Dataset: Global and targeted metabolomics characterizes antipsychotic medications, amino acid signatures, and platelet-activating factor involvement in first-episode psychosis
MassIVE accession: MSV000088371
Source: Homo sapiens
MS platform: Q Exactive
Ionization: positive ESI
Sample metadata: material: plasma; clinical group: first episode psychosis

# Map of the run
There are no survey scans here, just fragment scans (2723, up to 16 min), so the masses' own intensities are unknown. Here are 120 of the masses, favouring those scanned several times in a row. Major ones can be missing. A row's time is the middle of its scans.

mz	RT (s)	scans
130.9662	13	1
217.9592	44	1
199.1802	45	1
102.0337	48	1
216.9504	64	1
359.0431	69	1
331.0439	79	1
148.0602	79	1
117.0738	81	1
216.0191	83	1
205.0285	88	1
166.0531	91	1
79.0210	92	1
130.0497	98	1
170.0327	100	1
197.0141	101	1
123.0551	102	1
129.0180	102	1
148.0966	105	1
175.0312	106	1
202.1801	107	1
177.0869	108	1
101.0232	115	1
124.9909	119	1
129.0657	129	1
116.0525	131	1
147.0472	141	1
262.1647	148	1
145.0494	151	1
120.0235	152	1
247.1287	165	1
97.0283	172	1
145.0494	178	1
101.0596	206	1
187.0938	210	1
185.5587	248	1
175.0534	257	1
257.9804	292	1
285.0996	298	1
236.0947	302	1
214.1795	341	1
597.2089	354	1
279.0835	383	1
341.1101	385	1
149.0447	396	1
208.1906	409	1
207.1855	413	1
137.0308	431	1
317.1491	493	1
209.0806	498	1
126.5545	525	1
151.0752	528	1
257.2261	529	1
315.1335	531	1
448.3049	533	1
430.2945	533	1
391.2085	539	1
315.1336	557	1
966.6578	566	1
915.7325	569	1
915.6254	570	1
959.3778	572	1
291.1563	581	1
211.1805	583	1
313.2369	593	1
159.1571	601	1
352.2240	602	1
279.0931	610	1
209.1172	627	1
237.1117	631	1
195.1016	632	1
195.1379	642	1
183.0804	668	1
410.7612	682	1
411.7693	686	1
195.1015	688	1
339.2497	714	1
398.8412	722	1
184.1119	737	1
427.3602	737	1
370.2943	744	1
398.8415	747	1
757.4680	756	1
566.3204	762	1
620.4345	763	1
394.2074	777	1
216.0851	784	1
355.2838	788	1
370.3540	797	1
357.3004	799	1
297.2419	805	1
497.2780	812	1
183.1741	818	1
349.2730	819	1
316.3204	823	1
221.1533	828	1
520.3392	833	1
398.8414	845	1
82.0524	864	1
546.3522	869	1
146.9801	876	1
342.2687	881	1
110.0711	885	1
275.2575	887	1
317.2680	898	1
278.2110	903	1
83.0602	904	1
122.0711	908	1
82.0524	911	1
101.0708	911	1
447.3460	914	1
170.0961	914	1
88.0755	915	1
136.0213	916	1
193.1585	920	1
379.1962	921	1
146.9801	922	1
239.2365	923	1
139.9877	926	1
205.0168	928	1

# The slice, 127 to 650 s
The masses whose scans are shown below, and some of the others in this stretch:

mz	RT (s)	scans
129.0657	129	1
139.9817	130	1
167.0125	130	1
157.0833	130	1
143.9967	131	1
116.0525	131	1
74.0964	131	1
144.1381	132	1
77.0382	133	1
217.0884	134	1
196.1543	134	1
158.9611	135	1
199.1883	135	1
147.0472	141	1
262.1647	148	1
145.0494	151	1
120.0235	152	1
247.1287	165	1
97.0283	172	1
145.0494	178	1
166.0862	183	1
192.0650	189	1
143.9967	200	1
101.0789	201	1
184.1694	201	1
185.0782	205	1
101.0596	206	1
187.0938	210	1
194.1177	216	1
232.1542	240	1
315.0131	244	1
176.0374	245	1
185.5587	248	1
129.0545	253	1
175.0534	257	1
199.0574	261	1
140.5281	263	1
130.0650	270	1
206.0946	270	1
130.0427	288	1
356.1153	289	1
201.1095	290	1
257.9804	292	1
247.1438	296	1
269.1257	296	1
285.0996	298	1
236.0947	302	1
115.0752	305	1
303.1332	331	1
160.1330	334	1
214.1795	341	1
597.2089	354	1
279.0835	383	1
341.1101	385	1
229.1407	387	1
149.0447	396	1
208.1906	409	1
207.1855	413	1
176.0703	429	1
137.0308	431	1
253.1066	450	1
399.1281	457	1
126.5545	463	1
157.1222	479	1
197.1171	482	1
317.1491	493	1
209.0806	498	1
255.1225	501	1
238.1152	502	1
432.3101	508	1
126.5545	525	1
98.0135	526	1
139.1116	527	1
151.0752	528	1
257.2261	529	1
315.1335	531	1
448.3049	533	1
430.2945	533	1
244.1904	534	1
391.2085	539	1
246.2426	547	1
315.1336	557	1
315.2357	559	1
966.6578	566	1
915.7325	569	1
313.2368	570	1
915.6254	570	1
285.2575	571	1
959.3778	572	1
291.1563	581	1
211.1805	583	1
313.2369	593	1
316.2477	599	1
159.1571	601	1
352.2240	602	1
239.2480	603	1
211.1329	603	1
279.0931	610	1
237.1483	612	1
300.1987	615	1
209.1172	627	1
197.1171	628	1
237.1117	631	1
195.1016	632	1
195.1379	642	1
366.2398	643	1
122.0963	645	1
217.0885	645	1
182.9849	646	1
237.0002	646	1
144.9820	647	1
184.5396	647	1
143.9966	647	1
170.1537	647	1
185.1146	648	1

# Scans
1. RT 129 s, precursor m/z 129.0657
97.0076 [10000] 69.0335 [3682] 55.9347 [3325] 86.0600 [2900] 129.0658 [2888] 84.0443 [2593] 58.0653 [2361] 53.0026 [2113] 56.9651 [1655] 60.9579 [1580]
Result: Composition C5H9N2O2+; not identified further.

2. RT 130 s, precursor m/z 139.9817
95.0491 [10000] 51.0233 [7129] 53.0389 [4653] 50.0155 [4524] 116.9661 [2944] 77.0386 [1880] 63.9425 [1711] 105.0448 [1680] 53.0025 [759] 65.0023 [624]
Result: Unassigned.

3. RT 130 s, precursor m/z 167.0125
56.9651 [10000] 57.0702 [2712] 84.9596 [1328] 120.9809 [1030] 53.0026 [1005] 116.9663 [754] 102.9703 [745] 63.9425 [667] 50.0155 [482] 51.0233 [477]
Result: Reads as inorganic or metal-containing ion. Confidence 0.80.

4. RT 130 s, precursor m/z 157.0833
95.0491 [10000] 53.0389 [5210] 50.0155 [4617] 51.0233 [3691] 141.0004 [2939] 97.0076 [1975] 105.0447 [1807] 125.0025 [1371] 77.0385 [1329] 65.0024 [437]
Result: Ion formula probably C6H14NaO3+. The call may need more than this one scan.

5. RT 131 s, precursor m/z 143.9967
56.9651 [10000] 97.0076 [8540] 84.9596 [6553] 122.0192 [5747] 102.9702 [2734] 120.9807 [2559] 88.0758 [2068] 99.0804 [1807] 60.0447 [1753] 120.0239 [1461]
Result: Unassigned.

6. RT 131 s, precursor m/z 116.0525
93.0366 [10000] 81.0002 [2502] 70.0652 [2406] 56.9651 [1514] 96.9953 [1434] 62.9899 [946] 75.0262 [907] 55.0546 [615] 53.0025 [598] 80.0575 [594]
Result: Likely aluminium adduct ion: AlC3H9N2O+. A better scan would help confirm this. Confidence 0.73.

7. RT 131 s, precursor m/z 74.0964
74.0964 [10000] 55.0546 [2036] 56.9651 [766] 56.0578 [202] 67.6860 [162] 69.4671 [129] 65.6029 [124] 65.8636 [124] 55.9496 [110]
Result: Ion formula probably C4H12N+.

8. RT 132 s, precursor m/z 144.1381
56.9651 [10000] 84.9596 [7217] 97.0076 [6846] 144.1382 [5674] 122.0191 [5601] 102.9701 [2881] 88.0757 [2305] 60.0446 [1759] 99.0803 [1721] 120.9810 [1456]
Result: Ion formula probably C8H18NO+. The call may need more than this one scan. Some main peaks are unassigned, so the spectrum may be mixed.

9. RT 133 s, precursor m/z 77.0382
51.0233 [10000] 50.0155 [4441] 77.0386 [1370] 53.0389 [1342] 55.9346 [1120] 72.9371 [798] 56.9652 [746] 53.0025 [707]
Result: [M+H-H2O]+ of C6H6O; best candidate, uncertain: Phenol, Oc1ccccc1. Confidence 0.68.
Peak formulas, by exact mass:
- 50.0155 = C4H2+•
- 51.0233 = C4H3+
- 77.0386 = precursor
Possible structures for C6H6O [M+H-H2O]+ (probability):
- Phenol, Oc1ccccc1: 0.68
- none of these: 0.32

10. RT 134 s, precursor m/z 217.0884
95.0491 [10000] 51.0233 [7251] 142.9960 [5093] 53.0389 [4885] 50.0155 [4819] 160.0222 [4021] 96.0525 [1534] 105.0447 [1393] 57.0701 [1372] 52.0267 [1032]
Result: Fragments with one fitting formula: 95.0491 C6H7O+, 57.0701 C4H9+, 53.0389 C4H5+, 51.0233 C4H3+.

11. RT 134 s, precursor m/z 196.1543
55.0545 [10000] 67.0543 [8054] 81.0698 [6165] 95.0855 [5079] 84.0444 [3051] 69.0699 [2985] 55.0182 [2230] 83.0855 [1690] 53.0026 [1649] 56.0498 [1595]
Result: No annotation.

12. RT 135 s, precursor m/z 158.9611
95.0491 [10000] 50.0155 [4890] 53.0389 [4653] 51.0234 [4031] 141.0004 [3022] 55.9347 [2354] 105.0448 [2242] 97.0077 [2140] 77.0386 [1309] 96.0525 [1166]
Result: Likely iron adduct ion: FeC3H5NO3+. A better scan would help confirm this. Confidence 0.95.

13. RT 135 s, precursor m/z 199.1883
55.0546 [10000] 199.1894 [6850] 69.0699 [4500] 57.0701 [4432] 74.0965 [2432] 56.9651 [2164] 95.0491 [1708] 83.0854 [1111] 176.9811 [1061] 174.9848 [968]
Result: Fragments with one fitting formula: 74.0965 C4H12N+.

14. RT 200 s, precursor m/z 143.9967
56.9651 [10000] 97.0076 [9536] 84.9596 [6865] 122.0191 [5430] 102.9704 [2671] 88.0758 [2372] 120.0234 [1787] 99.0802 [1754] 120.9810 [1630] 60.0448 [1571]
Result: Unassigned.

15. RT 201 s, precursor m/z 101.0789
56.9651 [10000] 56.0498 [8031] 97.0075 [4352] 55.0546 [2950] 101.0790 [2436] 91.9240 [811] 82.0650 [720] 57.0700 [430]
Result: Composition C5H10NO+; not identified further. What was isolated is the M+1 isotope of that ion.

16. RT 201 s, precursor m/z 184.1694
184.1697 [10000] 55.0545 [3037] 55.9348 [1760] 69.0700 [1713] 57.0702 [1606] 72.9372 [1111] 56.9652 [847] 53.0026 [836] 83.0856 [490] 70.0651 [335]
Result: Likely formula C11H21NO ([M+H]+, ion C11H22NO+). Confidence 0.73.
Peak formulas, by exact mass:
- 53.0026 = C3HO+
- 55.0545 = C4H7+
- 57.0702 = C4H9+
- 69.0700 = C5H9+
- 70.0651 = C4H8N+
- 83.0856 = C6H11+
- 184.1697 = precursor
Possible structures (probability):
- azacyclododecan-2-one, O=C1CCCCCCCCCCN1 as [M+H]+: 0.12
- 11-aminoundecanoicacid, NCCCCCCCCCCC(=O)O as [M+H-H2O]+: 0.04
- none of these: 0.84

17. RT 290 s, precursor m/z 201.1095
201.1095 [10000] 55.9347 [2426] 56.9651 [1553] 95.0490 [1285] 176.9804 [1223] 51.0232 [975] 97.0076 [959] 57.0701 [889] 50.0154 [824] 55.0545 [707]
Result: Reads as inorganic or metal-containing ion. A better scan would help confirm this. Confidence 0.78.

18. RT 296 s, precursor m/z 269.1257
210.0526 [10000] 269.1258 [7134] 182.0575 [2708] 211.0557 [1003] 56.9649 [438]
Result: Likely Hypaphorine, C[N+](C)(C)C(Cc1c[nH]c2ccccc12)C(=O)O (C14H18N2O2, [M+Na]+). Confidence 0.81.
Peak formulas, by exact mass:
- 182.0575 = C10H9NNaO+
- 210.0526 = C11H9NNaO2+
- 269.1258 = precursor
Possible structures (probability):
- Hypaphorine, C[N+](C)(C)C(Cc1c[nH]c2ccccc12)C(=O)O as [M+Na]+: 0.81
- 3-(1H-indol-3-yl)-2-(propylamino)propanoic acid, CCCNC(Cc1c[nH]c2ccccc12)C(=O)O as [M+Na]+: 0.07
- none of these: 0.12

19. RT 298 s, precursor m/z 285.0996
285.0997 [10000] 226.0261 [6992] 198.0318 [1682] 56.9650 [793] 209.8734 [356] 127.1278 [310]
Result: Elutes with scan 18, and together they fit one molecule, C14H18N2O2, as [M+Na]+ there and [M+K]+ here. The ion is then C14H18KN2O2+.
Peak formulas, by exact mass:
- 198.0318 = C10H9KNO+
- 226.0261 = C11H9KNO2+
- 285.0997 = precursor

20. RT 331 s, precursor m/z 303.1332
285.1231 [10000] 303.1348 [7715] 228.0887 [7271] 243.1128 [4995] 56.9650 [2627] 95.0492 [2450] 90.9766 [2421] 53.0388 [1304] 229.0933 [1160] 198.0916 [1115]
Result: Likely formula C16H18N2O4 ([M+H]+, ion C16H19N2O4+). Confidence 0.73.
Peak formulas, by exact mass:
- 53.0388 = C4H5+
- 95.0492 = C6H7O+
- 198.0916 = C13H12NO+
- 228.0887 = C13H12N2O2+•
- 243.1128 = C14H15N2O2+
- 285.1231 = C16H17N2O3+
- 303.1348 = precursor

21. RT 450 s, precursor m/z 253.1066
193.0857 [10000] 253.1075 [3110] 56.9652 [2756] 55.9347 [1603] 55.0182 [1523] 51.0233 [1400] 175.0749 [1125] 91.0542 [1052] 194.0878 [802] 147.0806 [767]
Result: Ion formula probably C13H17O5+. Confidence 0.76.
Peak formulas, by exact mass:
- 51.0233 = C4H3+
- 55.0182 = C3H3O+
- 91.0542 = C7H7+
- 147.0806 = C10H11O+
- 175.0749 = C11H11O2+
- 193.0857 = C11H13O3+
- 253.1075 = precursor

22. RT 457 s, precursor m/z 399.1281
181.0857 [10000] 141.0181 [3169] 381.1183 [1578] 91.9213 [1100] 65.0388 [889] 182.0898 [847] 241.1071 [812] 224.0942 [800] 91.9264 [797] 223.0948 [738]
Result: Composition C18H23O10+; not identified further. Confidence 0.98.
Peak formulas, by exact mass:
- 65.0388 = C5H5+
- 141.0181 = C6H5O4+
- 181.0857 = C10H13O3+
- 241.1071 = C12H17O5+
- 381.1183 = C18H21O9+

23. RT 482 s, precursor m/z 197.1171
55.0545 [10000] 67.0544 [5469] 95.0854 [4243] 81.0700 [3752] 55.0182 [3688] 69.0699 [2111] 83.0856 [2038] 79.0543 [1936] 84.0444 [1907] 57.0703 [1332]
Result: Composition C11H17O3+; not identified further. Confidence 1.00.
Peak formulas, by exact mass:
- 55.0182 = C3H3O+
- 55.0545 = C4H7+
- 57.0703 = C4H9+
- 67.0544 = C5H7+
- 69.0699 = C5H9+
- 79.0543 = C6H7+
- 81.0700 = C6H9+
- 83.0856 = C6H11+
- 95.0854 = C7H11+

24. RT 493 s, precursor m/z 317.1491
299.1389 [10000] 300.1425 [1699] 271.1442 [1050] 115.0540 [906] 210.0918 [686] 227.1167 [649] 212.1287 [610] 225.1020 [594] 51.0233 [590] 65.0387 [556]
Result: Likely formula C17H20N2O4 ([M+H]+, ion C17H21N2O4+). Confidence 0.93.
Peak formulas, by exact mass:
- 51.0233 = C4H3+
- 65.0387 = C5H5+
- 115.0540 = C9H7+
- 210.0918 = C14H12NO+
- 212.1287 = C11H18NO3+
- 225.1020 = C14H13N2O+
- 227.1167 = C14H15N2O+
- 271.1442 = C16H19N2O2+
- 299.1389 = C17H19N2O3+

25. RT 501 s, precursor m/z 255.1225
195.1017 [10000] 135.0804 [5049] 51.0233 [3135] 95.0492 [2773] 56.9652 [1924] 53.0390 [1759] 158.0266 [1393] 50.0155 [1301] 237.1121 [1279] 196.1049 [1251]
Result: Likely formula C13H18O5 ([M+H]+, ion C13H19O5+). Confidence 0.96.
Peak formulas, by exact mass:
- 50.0155 = C4H2+•
- 51.0233 = C4H3+
- 53.0390 = C4H5+
- 95.0492 = C6H7O+
- 135.0804 = C9H11O+
- 195.1017 = C11H15O3+
- 237.1121 = C13H17O4+
Possible structures for C13H18O5 [M+H]+ (probability):
- 3,4-dimethyl-5-carboxyethyl-2-furanbutanoic acid, Cc1c(CCCC(=O)O)oc(CCC(=O)O)c1C: 0.47
- 4-methyl-5-carboxyethyl-2-furanpentanoic acid, Cc1cc(CCCCC(=O)O)oc1CCC(=O)O: 0.13
- none of these: 0.40

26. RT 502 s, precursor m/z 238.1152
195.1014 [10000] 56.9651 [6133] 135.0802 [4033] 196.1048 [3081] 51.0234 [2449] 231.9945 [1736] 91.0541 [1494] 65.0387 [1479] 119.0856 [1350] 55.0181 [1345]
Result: Likely formula C13H16O4 ([M+H]+, ion C13H17O4+). What was isolated is the M+1 isotope of that ion. Confidence 0.75.

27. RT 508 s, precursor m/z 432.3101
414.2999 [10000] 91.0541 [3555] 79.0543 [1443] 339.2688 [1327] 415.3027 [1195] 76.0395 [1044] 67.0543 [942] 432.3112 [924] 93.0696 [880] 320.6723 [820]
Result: Composition C26H42NO4+; not identified further. Confidence 1.00.
Peak formulas, by exact mass:
- 67.0543 = C5H7+
- 76.0395 = C2H6NO2+
- 79.0543 = C6H7+
- 91.0541 = C7H7+
- 93.0696 = C7H9+
- 339.2688 = C24H35O+
- 414.2999 = C26H40NO3+
- 432.3112 = precursor

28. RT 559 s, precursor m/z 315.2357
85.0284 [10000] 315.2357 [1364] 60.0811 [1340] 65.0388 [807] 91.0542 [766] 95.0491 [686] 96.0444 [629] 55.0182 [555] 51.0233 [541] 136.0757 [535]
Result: Composition C17H32NO4+; not identified further. What was isolated is the M+1 isotope of that ion. Confidence 0.93.

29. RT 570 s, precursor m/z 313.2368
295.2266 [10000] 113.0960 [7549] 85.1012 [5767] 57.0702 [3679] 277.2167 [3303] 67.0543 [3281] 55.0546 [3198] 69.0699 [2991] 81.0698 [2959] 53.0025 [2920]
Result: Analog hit: FA 18:1;O2 | [M+H-H2O]+ | delta +15.9949 | +O. 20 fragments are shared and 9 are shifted. Ion formula C18H33O4+. The scaffold is a hypothesis.
Peak formulas, by exact mass:
- 55.0546 = C4H7+
- 57.0702 = C4H9+
- 67.0543 = C5H7+
- 69.0699 = C5H9+
- 81.0698 = C6H9+
- 85.1012 = C6H13+
- 113.0960 = C7H13O+
- 277.2167 = C18H29O2+
- 295.2266 = C18H31O3+

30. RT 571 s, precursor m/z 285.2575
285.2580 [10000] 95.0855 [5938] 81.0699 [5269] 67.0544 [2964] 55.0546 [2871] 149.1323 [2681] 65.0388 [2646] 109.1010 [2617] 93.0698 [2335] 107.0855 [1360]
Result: Composition C21H33+; not identified further. Confidence 0.99.
Peak formulas, by exact mass:
- 55.0546 = C4H7+
- 65.0388 = C5H5+
- 67.0544 = C5H7+
- 81.0699 = C6H9+
- 93.0698 = C7H9+
- 95.0855 = C7H11+
- 107.0855 = C8H11+
- 109.1010 = C8H13+
- 149.1323 = C11H17+
- 285.2580 = precursor

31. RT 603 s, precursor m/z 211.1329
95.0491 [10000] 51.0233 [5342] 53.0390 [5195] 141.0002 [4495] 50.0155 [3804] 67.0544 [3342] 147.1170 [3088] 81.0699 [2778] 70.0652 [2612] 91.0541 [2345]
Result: Precursor ion composition C12H19O3+; no structure assigned.
Peak formulas, by exact mass:
- 50.0155 = C4H2+•
- 51.0233 = C4H3+
- 53.0390 = C4H5+
- 67.0544 = C5H7+
- 81.0699 = C6H9+
- 91.0541 = C7H7+
- 95.0491 = C6H7O+
- 147.1170 = C11H15+

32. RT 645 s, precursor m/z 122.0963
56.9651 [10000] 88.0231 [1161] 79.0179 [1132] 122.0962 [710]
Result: Ion formula probably C8H12N+. The call may need more than this one scan. Some main peaks are unassigned, so the spectrum may be mixed.

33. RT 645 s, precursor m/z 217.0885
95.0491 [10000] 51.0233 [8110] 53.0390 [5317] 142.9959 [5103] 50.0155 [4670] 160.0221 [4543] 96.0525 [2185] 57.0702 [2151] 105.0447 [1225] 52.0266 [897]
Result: Candidate ion formulas, none certain: C10H17O3S+, score 0.55. Under C10H17O3S+: assigned product ions: 95.0491 C6H7O+, 57.0702 C4H9+, 53.0390 C4H5+, 51.0233 C4H3+.

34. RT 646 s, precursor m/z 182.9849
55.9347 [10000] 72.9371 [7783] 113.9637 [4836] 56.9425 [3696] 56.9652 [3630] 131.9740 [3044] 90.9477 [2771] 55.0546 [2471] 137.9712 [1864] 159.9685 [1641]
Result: Reads as inorganic or metal-containing ion. Confidence 0.80.

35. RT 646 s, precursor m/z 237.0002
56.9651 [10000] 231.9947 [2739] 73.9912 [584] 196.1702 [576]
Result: Likely calcium adduct ion: CaC8H9N2O2S+. Confidence 0.56.

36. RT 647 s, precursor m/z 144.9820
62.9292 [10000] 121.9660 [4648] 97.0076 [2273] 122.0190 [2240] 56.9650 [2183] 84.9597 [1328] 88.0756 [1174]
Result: Reads as inorganic or metal-containing ion. A better scan would help confirm this. Confidence 0.78.

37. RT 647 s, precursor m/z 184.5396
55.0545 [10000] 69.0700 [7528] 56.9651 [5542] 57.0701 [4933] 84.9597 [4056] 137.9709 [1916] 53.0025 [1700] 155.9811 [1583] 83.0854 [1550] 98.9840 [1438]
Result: Reads as inorganic or metal-containing ion. A better scan would help confirm this. Confidence 0.78.

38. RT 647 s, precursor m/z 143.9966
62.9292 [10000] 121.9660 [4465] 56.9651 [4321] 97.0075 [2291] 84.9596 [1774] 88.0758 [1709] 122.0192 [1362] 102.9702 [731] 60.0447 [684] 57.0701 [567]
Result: Reads as inorganic or metal-containing ion. Confidence 0.80.

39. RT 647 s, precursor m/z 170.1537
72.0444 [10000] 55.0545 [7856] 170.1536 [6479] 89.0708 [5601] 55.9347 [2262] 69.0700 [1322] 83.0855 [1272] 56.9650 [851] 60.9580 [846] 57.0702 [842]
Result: Likely formula C10H19NO ([M+H]+, ion C10H20NO+). Confidence 0.80.
Peak formulas, by exact mass:
- 55.0545 = C4H7+
- 57.0702 = C4H9+
- 69.0700 = C5H9+
- 72.0444 = C3H6NO+
- 83.0855 = C6H11+
- 170.1536 = precursor

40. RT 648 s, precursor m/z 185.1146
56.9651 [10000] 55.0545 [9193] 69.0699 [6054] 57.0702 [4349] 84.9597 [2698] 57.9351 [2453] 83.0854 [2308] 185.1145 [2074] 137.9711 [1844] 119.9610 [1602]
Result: Fragments with one fitting formula: 57.0702 C4H9+.

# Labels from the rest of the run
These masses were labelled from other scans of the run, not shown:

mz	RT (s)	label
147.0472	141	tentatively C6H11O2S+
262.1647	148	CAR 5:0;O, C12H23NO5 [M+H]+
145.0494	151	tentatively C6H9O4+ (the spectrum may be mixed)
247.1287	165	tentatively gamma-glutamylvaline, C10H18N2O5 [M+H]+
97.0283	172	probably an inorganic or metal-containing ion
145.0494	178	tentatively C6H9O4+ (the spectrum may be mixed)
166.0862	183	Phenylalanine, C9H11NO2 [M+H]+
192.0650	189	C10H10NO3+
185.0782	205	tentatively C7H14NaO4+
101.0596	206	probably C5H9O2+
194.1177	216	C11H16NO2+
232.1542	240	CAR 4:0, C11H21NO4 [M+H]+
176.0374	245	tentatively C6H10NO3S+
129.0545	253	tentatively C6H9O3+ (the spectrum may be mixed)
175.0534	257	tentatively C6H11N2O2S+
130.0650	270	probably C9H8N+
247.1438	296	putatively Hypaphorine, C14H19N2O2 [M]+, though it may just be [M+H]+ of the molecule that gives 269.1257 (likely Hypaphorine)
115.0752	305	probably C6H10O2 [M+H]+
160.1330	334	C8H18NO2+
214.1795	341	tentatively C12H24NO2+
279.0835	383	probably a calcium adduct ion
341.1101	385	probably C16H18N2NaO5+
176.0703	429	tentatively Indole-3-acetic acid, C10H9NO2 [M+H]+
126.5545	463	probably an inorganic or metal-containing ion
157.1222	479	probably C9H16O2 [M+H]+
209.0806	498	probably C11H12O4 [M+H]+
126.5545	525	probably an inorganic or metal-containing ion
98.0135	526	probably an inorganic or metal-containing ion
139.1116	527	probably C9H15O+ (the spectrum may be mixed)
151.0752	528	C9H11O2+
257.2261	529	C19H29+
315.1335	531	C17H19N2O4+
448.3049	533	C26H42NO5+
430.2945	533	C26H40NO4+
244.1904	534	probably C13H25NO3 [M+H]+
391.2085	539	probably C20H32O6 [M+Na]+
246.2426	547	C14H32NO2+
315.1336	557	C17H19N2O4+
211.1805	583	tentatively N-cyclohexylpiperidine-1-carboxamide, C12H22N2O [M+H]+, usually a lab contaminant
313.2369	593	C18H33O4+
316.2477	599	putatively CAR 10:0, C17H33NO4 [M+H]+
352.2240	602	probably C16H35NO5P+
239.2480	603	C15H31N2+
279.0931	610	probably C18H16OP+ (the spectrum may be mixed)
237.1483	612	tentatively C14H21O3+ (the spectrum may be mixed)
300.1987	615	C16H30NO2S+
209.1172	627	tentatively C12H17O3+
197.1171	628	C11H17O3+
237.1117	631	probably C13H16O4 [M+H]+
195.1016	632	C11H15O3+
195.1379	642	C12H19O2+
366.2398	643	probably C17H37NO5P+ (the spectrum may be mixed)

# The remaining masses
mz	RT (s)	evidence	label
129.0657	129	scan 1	probably C5H9N2O2+
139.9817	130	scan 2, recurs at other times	not assigned (perhaps background, or a peak's tail)
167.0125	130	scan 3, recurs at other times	probably an inorganic or metal-containing ion (perhaps background, or a peak's tail)
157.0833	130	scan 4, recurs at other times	tentatively C6H14NaO3+ (perhaps background, or a peak's tail)
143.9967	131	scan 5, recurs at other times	not assigned (perhaps background, or a peak's tail)
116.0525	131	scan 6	probably an aluminium adduct ion
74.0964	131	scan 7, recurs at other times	tentatively C4H12N+ (perhaps background, or a peak's tail)
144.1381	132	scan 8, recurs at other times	tentatively C8H18NO+ (the spectrum may be mixed) (perhaps background, or a peak's tail)
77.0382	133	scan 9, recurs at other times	tentatively Phenol, C6H6O [M+H-H2O]+ (perhaps background, or a peak's tail)
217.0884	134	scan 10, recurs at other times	not assigned (perhaps background, or a peak's tail)
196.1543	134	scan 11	not assigned
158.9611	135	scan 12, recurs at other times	probably an iron adduct ion (perhaps background, or a peak's tail)
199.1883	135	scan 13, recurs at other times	not assigned (perhaps background, or a peak's tail)
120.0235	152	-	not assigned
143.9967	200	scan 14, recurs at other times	not assigned (perhaps background, or a peak's tail)
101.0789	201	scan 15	perhaps an isotope peak of C5H10NO+
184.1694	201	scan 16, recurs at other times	probably C11H21NO [M+H]+ (perhaps background, or a peak's tail)
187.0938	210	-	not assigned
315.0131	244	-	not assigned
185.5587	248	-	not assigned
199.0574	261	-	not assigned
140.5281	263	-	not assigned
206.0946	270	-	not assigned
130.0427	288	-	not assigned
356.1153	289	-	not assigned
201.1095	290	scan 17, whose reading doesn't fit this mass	not assigned
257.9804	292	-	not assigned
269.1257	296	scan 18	likely Hypaphorine, C14H18N2O2 [M+Na]+
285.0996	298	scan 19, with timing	probably [M+K]+ of the molecule that gives 269.1257 (likely Hypaphorine)
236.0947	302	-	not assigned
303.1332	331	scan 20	probably C16H18N2O4 [M+H]+
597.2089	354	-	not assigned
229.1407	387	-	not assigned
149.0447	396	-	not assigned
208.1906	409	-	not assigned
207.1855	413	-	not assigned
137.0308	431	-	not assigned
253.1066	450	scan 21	tentatively C13H17O5+
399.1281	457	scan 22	C18H23O10+
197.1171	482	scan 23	C11H17O3+
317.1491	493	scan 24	probably C17H20N2O4 [M+H]+
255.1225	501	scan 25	probably C13H18O5 [M+H]+
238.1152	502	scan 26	perhaps an isotope peak of C13H17O4+
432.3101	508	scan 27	C26H42NO4+
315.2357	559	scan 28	perhaps an isotope peak of C17H32NO4+
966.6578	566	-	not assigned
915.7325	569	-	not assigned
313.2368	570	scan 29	C18H33O4+
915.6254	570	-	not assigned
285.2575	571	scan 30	C21H33+
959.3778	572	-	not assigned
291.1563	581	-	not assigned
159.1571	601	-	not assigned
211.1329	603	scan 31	C12H19O3+
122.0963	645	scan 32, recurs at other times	tentatively C8H12N+ (the spectrum may be mixed) (perhaps background, or a peak's tail)
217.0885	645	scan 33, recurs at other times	not assigned (perhaps background, or a peak's tail)
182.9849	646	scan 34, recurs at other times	probably an inorganic or metal-containing ion (perhaps background, or a peak's tail)
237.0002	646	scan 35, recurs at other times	probably a calcium adduct ion (perhaps background, or a peak's tail)
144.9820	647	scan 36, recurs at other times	probably an inorganic or metal-containing ion (perhaps background, or a peak's tail)
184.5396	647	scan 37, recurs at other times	probably an inorganic or metal-containing ion (perhaps background, or a peak's tail)
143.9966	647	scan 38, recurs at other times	probably an inorganic or metal-containing ion (perhaps background, or a peak's tail)
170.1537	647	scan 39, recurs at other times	probably C10H19NO [M+H]+ (perhaps background, or a peak's tail)
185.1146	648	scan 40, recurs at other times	not assigned (perhaps background, or a peak's tail)

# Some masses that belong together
- At 296 s, 2 masses probably come from one molecule, likely Hypaphorine (C14H18N2O2): 269.1257 [M+Na]+ and 285.0996 [M+K]+.